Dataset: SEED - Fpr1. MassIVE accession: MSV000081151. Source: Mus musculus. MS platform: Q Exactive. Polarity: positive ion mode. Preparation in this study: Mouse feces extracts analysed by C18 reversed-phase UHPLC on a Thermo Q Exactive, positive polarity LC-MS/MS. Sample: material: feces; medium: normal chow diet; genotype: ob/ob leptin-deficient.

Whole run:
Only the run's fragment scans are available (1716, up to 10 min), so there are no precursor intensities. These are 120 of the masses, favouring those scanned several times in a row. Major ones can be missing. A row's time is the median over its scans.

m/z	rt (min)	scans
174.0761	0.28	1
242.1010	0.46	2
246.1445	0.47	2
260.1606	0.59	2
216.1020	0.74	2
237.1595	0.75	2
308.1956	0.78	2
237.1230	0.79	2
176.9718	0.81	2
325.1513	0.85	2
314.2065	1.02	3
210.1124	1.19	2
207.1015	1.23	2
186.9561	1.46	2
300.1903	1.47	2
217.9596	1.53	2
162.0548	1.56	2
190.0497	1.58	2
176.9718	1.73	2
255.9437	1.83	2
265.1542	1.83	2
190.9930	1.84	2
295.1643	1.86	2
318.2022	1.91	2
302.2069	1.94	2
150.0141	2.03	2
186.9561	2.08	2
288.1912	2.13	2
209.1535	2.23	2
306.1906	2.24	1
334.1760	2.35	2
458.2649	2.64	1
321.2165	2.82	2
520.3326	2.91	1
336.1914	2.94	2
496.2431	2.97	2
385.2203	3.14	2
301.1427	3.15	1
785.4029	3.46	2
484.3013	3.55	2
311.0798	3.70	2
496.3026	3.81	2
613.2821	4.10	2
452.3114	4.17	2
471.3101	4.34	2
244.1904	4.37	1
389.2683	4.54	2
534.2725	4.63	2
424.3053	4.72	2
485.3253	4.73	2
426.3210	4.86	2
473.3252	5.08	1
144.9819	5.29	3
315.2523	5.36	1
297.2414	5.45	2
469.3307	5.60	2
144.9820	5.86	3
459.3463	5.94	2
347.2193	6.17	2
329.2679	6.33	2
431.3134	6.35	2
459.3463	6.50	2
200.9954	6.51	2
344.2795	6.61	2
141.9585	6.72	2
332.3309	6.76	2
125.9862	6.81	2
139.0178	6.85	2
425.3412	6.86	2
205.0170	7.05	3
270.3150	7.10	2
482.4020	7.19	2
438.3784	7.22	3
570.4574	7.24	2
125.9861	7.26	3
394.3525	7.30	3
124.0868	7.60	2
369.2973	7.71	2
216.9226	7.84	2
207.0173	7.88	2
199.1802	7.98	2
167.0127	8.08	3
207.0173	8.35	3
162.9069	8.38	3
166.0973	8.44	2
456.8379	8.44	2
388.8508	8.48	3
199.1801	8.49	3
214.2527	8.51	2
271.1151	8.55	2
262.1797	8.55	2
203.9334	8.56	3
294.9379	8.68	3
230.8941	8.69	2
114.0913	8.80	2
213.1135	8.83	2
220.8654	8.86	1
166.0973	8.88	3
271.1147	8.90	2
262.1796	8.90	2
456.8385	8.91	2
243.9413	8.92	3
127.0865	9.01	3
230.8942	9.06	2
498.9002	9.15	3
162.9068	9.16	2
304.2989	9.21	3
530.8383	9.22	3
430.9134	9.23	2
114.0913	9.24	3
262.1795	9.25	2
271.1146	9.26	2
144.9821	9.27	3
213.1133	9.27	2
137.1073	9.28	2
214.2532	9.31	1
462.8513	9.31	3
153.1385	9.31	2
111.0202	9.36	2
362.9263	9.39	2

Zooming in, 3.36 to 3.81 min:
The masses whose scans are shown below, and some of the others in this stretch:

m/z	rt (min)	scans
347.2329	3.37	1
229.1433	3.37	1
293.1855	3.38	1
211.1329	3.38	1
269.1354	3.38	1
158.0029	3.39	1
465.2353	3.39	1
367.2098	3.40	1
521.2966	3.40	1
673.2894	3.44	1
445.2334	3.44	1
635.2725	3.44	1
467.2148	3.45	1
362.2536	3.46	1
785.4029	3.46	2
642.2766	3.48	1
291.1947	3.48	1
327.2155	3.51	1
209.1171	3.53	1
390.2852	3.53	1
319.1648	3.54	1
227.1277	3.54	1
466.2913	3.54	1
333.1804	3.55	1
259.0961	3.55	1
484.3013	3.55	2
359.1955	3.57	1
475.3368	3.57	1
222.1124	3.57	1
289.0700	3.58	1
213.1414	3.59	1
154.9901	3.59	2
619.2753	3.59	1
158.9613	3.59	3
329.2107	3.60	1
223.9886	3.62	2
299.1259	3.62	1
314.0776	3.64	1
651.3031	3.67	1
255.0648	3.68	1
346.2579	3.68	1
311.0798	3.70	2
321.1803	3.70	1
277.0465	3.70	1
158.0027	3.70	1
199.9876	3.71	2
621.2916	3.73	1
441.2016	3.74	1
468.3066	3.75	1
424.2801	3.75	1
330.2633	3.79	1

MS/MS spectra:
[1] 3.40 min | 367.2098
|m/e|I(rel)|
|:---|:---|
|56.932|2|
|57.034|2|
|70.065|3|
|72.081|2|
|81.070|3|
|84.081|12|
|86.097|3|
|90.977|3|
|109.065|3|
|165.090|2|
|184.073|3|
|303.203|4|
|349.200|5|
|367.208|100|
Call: Mass differences fit H2O to 349.200. Fragments with one fitting formula: 109.065 C7H9O+, 86.097 C5H12N+, 84.081 C5H10N+, 81.070 C6H9+, 72.081 C4H10N+, 70.065 C4H8N+, 57.034 C3H5O+. Formula candidates: C15H32ClN4O4+ 0.09. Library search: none.

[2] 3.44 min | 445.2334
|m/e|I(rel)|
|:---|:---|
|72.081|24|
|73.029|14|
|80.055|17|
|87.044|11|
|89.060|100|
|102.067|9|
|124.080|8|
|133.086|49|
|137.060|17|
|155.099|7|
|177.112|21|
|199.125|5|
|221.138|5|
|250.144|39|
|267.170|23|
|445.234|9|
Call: [M+H]+ of C24H32N2O6; a weak lead is JBIR-94, COc1cc(CCC(=O)NCCCCNC(=O)CCc2ccc(O)c(OC)c2)ccc1O or something close to it.
Annotated peaks:
  445.234 C24H33N2O6+ precursor
  267.170 C14H23N2O3+ (loss of C10H10O3)
  250.144 C14H20NO3+ (loss of C10H13NO3)
  137.060 C8H9O2+
  87.044 C4H7O2+
  73.029 C3H5O2+
  72.081 C4H10N+
Possible structures for C24H32N2O6 [M+H]+ (probability):
  JBIR-94, COc1cc(CCC(=O)NCCCCNC(=O)CCc2ccc(O)c(OC)c2)ccc1O 0.41
  COc1ccc(CCC(=O)NCCCCNC(=O)CCc2ccc(OC)c(O)c2)cc1O (in silico) 0.03
  none of these 0.56

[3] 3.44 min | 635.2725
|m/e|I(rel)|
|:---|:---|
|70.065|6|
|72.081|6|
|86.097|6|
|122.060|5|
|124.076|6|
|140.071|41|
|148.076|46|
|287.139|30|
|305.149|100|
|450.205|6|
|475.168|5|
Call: Fragments with one fitting formula: 140.071 C7H10NO2+, 124.076 C7H10NO+, 86.097 C5H12N+, 72.081 C4H10N+, 70.065 C4H8N+. No confident formula. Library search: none.

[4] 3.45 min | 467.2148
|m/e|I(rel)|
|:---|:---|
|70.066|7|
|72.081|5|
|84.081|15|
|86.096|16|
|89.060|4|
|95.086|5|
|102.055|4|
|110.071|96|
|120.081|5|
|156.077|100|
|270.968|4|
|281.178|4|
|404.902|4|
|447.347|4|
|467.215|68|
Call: Comes out with scan 2, and the two masses fit one molecule, C24H32N2O6, as [M+H]+ there and [M+Na]+ here. The ion is then C24H32N2NaO6+.

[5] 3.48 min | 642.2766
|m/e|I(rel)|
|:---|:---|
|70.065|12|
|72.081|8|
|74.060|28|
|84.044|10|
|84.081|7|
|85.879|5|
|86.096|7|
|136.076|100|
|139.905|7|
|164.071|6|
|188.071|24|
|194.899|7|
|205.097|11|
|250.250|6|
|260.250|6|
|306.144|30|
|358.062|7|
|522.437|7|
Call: Ion C31H40N5O10+, likely [M+H]+ of C31H39N5O10; structure open.
Annotated peaks:
  358.062 C11H12N5O9+
  306.144 C15H20N3O4+
  205.097 C11H13N2O2+
  188.071 C11H10NO2+
  164.071 C9H10NO2+
  136.076 C8H10NO+
  86.096 C5H12N+
  84.081 C5H10N+
  84.044 C4H6NO+
  74.060 C3H8NO+
  72.081 C4H10N+
  70.065 C4H8N+
Possible structures for C31H39N5O10 [M+H]+ (probability):
  CC(O)C(=O)NC(C(=O)NC(Cc1ccc(O)cc1)C(=O)NC(C(=O)NC(Cc1c[nH]c2ccccc12)C(=O)O)C(C)O)C(C)O (in silico) 0.10
  none of these 0.90

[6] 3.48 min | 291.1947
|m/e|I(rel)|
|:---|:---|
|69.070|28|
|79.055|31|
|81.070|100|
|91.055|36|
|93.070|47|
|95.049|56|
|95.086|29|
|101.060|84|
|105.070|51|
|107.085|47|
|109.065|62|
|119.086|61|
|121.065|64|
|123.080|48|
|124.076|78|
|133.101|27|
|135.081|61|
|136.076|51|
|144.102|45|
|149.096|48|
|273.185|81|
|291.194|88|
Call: Mass differences fit H2O to 273.185. Fragments with one fitting formula: 149.096 C10H13O+, 135.081 C9H11O+, 133.101 C10H13+, 123.080 C8H11O+, 121.065 C8H9O+, 119.086 C9H11+, 109.065 C7H9O+, 107.085 C8H11+, 105.070 C8H9+, 101.060 C5H9O2+, 95.086 C7H11+, 95.049 C6H7O+, 93.070 C7H9+, 91.055 C7H7+, 81.070 C6H9+, 79.055 C6H7+, 69.070 C5H9+. No confident formula. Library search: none.

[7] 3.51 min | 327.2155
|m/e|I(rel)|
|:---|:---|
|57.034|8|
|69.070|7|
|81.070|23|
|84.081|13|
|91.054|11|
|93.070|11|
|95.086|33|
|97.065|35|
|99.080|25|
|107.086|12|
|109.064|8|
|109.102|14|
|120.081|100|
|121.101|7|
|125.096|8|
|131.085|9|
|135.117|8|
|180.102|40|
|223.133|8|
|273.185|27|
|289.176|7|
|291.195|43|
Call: Mass differences fit 2 H2O to 291.195, 3 H2O to 273.185. Fragments with one fitting formula: 135.117 C10H15+, 131.085 C10H11+, 125.096 C8H13O+, 121.101 C9H13+, 120.081 C8H10N+, 109.102 C8H13+, 107.086 C8H11+, 99.080 C6H11O+, 97.065 C6H9O+, 95.086 C7H11+, 93.070 C7H9+, 91.054 C7H7+, 84.081 C5H10N+, 81.070 C6H9+, 69.070 C5H9+, 57.034 C3H5O+. No confident formula. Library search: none.

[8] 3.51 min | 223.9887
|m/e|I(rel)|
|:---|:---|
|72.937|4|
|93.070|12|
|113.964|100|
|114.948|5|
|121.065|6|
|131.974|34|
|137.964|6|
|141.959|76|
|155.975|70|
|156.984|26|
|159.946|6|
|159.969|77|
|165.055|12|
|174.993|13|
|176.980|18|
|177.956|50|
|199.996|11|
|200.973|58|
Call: Likely inorganic or metal-containing ion.

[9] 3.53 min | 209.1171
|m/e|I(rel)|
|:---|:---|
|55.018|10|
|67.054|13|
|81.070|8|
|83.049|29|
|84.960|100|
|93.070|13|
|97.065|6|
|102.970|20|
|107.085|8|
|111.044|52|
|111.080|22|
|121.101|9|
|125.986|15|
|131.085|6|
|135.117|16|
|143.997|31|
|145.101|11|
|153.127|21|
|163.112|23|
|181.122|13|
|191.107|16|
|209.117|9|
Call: Ion formula C12H17O3+; adduct and structure open.
Annotated peaks:
  209.117 C12H17O3+ precursor
  191.107 C12H15O2+ (loss of H2O)
  181.122 C11H17O2+ (loss of CO)
  163.112 C11H15O+ (loss of CH2O2)
  153.127 C10H17O+ (loss of C2O2)
  145.101 C11H13+ (loss of CH2O2 + H2O)
  135.117 C10H15+ (loss of C2H2O3)
  131.085 C10H11+ (loss of C2H6O3)
  121.101 C9H13+ (loss of C3H4O3)
  111.080 C7H11O+ (loss of C5H6O2)
  111.044 C6H7O2+ (loss of C6H10O)
  107.085 C8H11+ (loss of C4H6O3)
  97.065 C6H9O+ (loss of C6H8O2)
  93.070 C7H9+ (loss of C5H8O3)
  83.049 C5H7O+ (loss of C7H10O2)
  81.070 C6H9+ (loss of C6H8O3)
  67.054 C5H7+ (loss of C7H10O3)
  55.018 C3H3O+ (loss of C9H14O2)

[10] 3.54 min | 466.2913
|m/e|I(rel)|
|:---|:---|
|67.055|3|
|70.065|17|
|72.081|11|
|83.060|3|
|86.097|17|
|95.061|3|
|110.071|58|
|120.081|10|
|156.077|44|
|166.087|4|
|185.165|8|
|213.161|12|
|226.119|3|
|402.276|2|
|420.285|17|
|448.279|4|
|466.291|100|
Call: Ion C24H40N3O6+, likely [M+H]+ of C24H39N3O6; structure open. Likely class: Carboxylic acids and derivatives. This scan alone may not settle the call.
Annotated peaks:
  466.291 C24H40N3O6+ precursor
  448.279 C24H38N3O5+ (loss of H2O)
  420.285 C23H38N3O4+ (loss of CH2O2)
  402.276 C23H36N3O3+ (loss of CH2O2 + H2O)
  226.119 C10H16N3O3+
  185.165 C10H21N2O+
  166.087 C9H12NO2+
  156.077 C6H10N3O2+
  120.081 C8H10N+
  110.071 C5H8N3+
  95.061 C5H7N2+
  86.097 C5H12N+
  83.060 C4H7N2+
  72.081 C4H10N+
  70.065 C4H8N+
  67.055 C5H7+

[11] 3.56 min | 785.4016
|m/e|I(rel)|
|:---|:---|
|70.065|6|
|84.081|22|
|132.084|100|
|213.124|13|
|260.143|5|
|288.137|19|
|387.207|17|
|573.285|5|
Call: Ion C38H57N8O8S+, likely [M+H]+ of C38H56N8O8S; structure open.
Annotated peaks:
  132.084 C6H14NS+
  84.081 C5H10N+
  70.065 C4H8N+
Possible structures for C38H56N8O8S [M+H]+ (probability):
  CSCCC(C(=O)NC(CCC(N)=O)C(=O)NC(C(=O)NC(Cc1c[nH]c2ccccc12)C(=O)N1CCCC1C(=O)N1CCCC1C(=O)O)C(C)C)N(C)C (in silico) 0.10
  none of these 0.90

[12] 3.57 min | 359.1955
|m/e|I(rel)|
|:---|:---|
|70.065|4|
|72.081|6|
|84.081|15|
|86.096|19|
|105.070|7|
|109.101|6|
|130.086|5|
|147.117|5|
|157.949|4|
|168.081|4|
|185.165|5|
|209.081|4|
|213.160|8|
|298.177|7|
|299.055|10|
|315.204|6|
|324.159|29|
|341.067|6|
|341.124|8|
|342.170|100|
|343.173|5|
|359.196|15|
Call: Ion formula C20H27N2O4+; adduct and structure open.
Annotated peaks:
  359.196 C20H27N2O4+ precursor
  342.170 C20H24NO4+ (loss of NH3)
  324.159 C20H22NO3+ (loss of H2O + NH3)
  213.160 C11H21N2O2+ (loss of C9H6O2)
  209.081 C11H13O4+ (loss of C9H14N2)
  185.165 C10H21N2O+ (loss of C10H6O3)
  168.081 C12H10N+ (loss of C8H17NO4)
  147.117 C11H15+
  130.086 C6H12NO2+
  109.101 C8H13+
  105.070 C8H9+
  86.096 C5H12N+
  84.081 C5H10N+
  72.081 C4H10N+
  70.065 C4H8N+

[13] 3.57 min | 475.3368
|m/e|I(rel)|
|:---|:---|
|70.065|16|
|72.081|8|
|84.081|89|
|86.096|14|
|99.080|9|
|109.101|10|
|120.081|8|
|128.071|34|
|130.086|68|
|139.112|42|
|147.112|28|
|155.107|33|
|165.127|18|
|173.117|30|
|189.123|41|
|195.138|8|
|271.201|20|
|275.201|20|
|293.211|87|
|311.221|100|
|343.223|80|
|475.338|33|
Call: Tentative composition C24H47N2O7+.
Annotated peaks:
  475.338 C24H47N2O7+ precursor
  343.223 C17H31N2O5+ (loss of C7H16O2)
  311.221 C18H31O4+ (loss of C6H16N2O3)
  271.201 C14H27N2O3+
  195.138 C12H19O2+
  189.123 C8H17N2O3+
  173.117 C9H17O3+
  165.127 C11H17O+
  155.107 C9H15O2+
  147.112 C6H15N2O2+
  139.112 C9H15O+
  130.086 C6H12NO2+
  128.071 C6H10NO2+
  120.081 C8H10N+
  109.101 C8H13+
  99.080 C6H11O+
  86.096 C5H12N+
  84.081 C5H10N+
  72.081 C4H10N+
  70.065 C4H8N+

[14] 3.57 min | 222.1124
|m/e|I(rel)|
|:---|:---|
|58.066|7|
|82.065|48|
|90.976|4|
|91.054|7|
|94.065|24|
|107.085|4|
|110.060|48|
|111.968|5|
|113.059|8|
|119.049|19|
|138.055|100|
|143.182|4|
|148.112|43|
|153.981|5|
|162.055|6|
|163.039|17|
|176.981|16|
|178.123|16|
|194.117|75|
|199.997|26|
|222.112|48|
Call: Ion C12H16NO3+, likely [M+H]+ of C12H15NO3; structure open.
Annotated peaks:
  222.112 C12H16NO3+ precursor
  194.117 C11H16NO2+ (loss of CO)
  178.123 C11H16NO+ (loss of CO2)
  163.039 C9H7O3+ (loss of C3H9N)
  162.055 C9H8NO2+ (loss of C3H8O)
  148.112 C10H14N+ (loss of C2H2O3)
  138.055 C7H8NO2+ (loss of C5H8O)
  119.049 C8H7O+ (loss of C4H9NO2)
  113.059 C6H9O2+ (loss of C6H7NO)
  110.060 C6H8NO+ (loss of C6H8O2)
  107.085 C8H11+ (loss of C4H5NO3)
  94.065 C6H8N+ (loss of C6H8O3)
  91.054 C7H7+ (loss of C5H9NO3)
  82.065 C5H8N+ (loss of C7H8O3)
  58.066 C3H8N+ (loss of C9H8O3)
Possible structures for C12H15NO3 [M+H]+ (probability):
  CCC(C)C1C(=O)OCc2ccc(C=O)n21 0.42
  Cc1ccc(C=O)n1C1C(=O)OC(C)C1C (in silico) 0.03
  none of these 0.55

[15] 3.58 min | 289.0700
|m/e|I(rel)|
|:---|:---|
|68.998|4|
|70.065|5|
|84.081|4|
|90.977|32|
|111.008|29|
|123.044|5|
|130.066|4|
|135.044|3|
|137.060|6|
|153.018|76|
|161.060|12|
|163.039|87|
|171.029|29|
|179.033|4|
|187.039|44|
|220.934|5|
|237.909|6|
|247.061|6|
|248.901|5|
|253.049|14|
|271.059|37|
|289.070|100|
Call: [M+H]+ of C15H12O6; a weak lead is 2',3,4,4',6'-pentahydroxychalcone, O=C(C=Cc1ccc(O)c(O)c1)c1c(O)cc(O)cc1O or something close to it.
Annotated peaks:
  289.070 C15H13O6+ precursor
  271.059 C15H11O5+ (loss of H2O)
  253.049 C15H9O4+ (loss of 2 H2O)
  247.061 C13H11O5+ (loss of C2H2O)
  187.039 C11H7O3+ (loss of C4H6O3)
  179.033 C9H7O4+ (loss of C6H6O2)
  171.029 C7H7O5+ (loss of C8H6O)
  163.039 C9H7O3+ (loss of C6H6O3)
  161.060 C10H9O2+ (loss of C5H4O4)
  153.018 C7H5O4+ (loss of C8H8O2)
  137.060 C8H9O2+ (loss of C7H4O4)
  135.044 C8H7O2+ (loss of C7H6O4)
  123.044 C7H7O2+ (loss of C8H6O4)
  111.008 C5H3O3+ (loss of C10H10O3)
  68.998 C3HO2+
Possible structures for C15H12O6 [M+H]+ (probability):
  2',3,4,4',6'-pentahydroxychalcone, O=C(C=Cc1ccc(O)c(O)c1)c1c(O)cc(O)cc1O 0.17
  Eriodictyol, O=C1CC(c2ccc(O)c(O)c2)Oc2cc(O)cc(O)c21 0.07
  O=C(C=Cc1ccc(O)cc1O)c1c(O)cc(O)cc1O 0.03
  none of these 0.73

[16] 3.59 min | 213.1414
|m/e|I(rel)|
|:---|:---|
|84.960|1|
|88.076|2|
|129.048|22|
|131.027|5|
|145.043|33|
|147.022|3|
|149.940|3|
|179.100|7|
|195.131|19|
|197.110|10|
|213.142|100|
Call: Mass differences fit H2O to 195.131. No confident formula. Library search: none.

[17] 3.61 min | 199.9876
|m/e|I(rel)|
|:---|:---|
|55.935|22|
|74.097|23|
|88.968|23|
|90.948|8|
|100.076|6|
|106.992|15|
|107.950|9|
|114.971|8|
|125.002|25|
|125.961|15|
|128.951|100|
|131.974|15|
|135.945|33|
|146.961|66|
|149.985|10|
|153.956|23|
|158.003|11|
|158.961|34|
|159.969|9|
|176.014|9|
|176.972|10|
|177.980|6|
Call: Likely inorganic or metal-containing ion.

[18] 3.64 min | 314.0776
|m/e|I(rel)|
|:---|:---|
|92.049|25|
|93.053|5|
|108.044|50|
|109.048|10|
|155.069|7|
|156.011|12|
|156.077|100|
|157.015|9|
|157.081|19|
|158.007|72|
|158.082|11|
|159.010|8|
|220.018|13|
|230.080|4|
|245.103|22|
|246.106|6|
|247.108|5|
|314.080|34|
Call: Fragments with one fitting formula: 158.082 C7H12NO3+, 156.077 C6H10N3O2+, 108.044 C6H6NO+, 92.049 C6H6N+. No confident formula. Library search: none.

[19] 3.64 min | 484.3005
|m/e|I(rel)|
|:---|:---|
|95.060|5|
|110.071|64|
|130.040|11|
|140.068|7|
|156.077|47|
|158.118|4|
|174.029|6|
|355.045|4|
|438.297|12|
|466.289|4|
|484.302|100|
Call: Ion C24H42N3O7+, likely [M+H]+ of C24H41N3O7; structure open. This scan alone may not settle the call.
Annotated peaks:
  484.302 C24H42N3O7+ precursor
  466.289 C24H40N3O6+ (loss of H2O)
  438.297 C23H40N3O5+ (loss of CH2O2)
  158.118 C8H16NO2+
  156.077 C6H10N3O2+
  130.040 C7H4N3+
  110.071 C5H8N3+
  95.060 C5H7N2+

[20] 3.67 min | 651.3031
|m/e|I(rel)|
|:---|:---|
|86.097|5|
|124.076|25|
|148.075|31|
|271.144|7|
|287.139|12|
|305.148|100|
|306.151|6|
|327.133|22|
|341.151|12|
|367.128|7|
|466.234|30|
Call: Fragments with one fitting formula: 124.076 C7H10NO+. Formula candidates: C37H44N2NaO7+ 0.17. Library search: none.

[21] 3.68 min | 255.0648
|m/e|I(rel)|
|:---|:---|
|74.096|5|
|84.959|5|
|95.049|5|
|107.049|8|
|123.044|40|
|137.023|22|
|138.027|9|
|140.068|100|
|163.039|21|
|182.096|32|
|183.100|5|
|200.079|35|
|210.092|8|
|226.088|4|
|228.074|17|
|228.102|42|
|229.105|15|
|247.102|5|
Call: Ion formula C15H11O4+; adduct and structure open. This scan alone may not settle the call. Some main peaks are unassigned, so the spectrum may be mixed.

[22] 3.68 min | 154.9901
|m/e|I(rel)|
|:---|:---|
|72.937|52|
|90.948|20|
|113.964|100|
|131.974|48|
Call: Likely inorganic or metal-containing ion.

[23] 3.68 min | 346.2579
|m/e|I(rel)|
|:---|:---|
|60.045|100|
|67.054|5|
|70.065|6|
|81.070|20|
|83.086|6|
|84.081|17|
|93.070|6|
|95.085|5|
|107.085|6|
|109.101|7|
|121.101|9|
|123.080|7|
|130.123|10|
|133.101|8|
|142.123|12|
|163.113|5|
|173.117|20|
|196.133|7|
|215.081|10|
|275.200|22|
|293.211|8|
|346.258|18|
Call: Tentative composition C18H36NO5+. This scan alone may not settle the call.
Annotated peaks:
  346.258 C18H36NO5+ precursor
  293.211 C18H29O3+ (loss of 2 H2O + NH3)
  275.200 C18H27O2+
  173.117 C9H17O3+ (loss of C9H19NO2)
  163.113 C11H15O+
  133.101 C10H13+
  123.080 C8H11O+
  121.101 C9H13+
  109.101 C8H13+
  107.085 C8H11+
  95.085 C7H11+
  93.070 C7H9+
  83.086 C6H11+
  81.070 C6H9+
  67.054 C5H7+

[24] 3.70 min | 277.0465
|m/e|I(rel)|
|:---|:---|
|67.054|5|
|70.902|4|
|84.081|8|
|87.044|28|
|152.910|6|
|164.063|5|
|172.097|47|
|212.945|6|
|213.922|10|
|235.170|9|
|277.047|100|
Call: Fragments with one fitting formula: 87.044 C4H7O2+, 67.054 C5H7+. No confident formula. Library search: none.

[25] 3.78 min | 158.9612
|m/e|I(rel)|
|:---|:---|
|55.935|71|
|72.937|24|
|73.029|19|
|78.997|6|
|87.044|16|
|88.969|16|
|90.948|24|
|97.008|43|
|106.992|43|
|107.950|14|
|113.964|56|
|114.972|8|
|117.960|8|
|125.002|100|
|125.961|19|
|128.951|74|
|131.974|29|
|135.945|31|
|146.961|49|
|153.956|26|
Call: Likely inorganic or metal-containing ion.

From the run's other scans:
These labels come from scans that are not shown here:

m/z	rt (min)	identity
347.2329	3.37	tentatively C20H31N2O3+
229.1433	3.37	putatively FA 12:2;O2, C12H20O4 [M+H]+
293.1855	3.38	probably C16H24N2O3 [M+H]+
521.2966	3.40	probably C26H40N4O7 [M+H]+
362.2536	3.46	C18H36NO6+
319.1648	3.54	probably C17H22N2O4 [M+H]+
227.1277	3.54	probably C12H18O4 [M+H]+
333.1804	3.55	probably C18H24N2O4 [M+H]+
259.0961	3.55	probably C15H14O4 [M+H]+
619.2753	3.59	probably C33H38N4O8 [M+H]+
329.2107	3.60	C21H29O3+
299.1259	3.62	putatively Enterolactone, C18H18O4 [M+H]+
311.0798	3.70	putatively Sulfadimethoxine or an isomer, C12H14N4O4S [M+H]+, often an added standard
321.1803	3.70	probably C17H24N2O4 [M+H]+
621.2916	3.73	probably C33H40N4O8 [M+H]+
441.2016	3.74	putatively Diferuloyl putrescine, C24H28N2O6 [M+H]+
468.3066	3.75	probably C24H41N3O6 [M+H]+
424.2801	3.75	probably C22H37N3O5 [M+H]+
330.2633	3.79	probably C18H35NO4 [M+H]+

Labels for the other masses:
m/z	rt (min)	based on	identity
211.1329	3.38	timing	probably [M+H-H2O]+ of the molecule that gives 229.1433 (putatively FA 12:2;O2)
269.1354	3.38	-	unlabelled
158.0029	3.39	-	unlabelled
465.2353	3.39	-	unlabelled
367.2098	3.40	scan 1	unlabelled
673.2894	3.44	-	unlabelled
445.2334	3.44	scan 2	tentatively JBIR-94 or an isomer, C24H32N2O6 [M+H]+
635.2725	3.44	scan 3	unlabelled
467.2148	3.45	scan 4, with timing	probably [M+Na]+ of the molecule that gives 445.2334 (tentatively JBIR-94 or an isomer)
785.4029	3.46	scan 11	probably C38H56N8O8S [M+H]+
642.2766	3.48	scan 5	probably C31H39N5O10 [M+H]+
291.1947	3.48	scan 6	unlabelled
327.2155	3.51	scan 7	unlabelled
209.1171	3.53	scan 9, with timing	probably [M+H-H2O]+ of the molecule that gives 227.1277 (C12H18O4)
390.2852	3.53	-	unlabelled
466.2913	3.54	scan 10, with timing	probably [M+H-H2O]+ of the molecule that gives 484.3013 (C24H41N3O7)
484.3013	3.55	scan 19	probably C24H41N3O7 [M+H]+
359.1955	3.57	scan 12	C20H27N2O4+
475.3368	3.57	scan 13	tentatively C24H47N2O7+
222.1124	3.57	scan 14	probably C12H15NO3 [M+H]+
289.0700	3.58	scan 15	tentatively 2',3,4,4',6'-pentahydroxychalcone or an isomer, C15H12O6 [M+H]+
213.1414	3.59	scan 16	unlabelled
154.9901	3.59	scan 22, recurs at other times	probably an inorganic or metal-containing ion (perhaps background, or a peak's tail)
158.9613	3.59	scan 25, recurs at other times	probably an inorganic or metal-containing ion (perhaps background, or a peak's tail)
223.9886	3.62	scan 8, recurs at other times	probably an inorganic or metal-containing ion (perhaps background, or a peak's tail)
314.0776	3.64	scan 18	unlabelled
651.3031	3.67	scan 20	unlabelled
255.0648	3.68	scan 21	probably C15H11O4+ (the spectrum may be mixed)
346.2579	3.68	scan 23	tentatively C18H36NO5+
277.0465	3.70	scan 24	unlabelled
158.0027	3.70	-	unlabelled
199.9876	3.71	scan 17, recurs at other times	probably an inorganic or metal-containing ion (perhaps background, or a peak's tail)

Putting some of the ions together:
- At 3.37 min, 2 masses probably come from one molecule, putatively FA 12:2;O2 (C12H20O4): 229.1433 [M+H]+ and 211.1329 [M+H-H2O]+.
- At 3.44 min, 2 masses probably come from one molecule, tentatively JBIR-94 or an isomer (C24H32N2O6): 445.2334 [M+H]+ and 467.2148 [M+Na]+.
- At 3.54 min, 2 masses probably come from one molecule, C12H18O4: 227.1277 [M+H]+ and 209.1171 [M+H-H2O]+.
- At 3.55 min, 2 masses probably come from one molecule, C24H41N3O7: 484.3013 [M+H]+ and 466.2913 [M+H-H2O]+.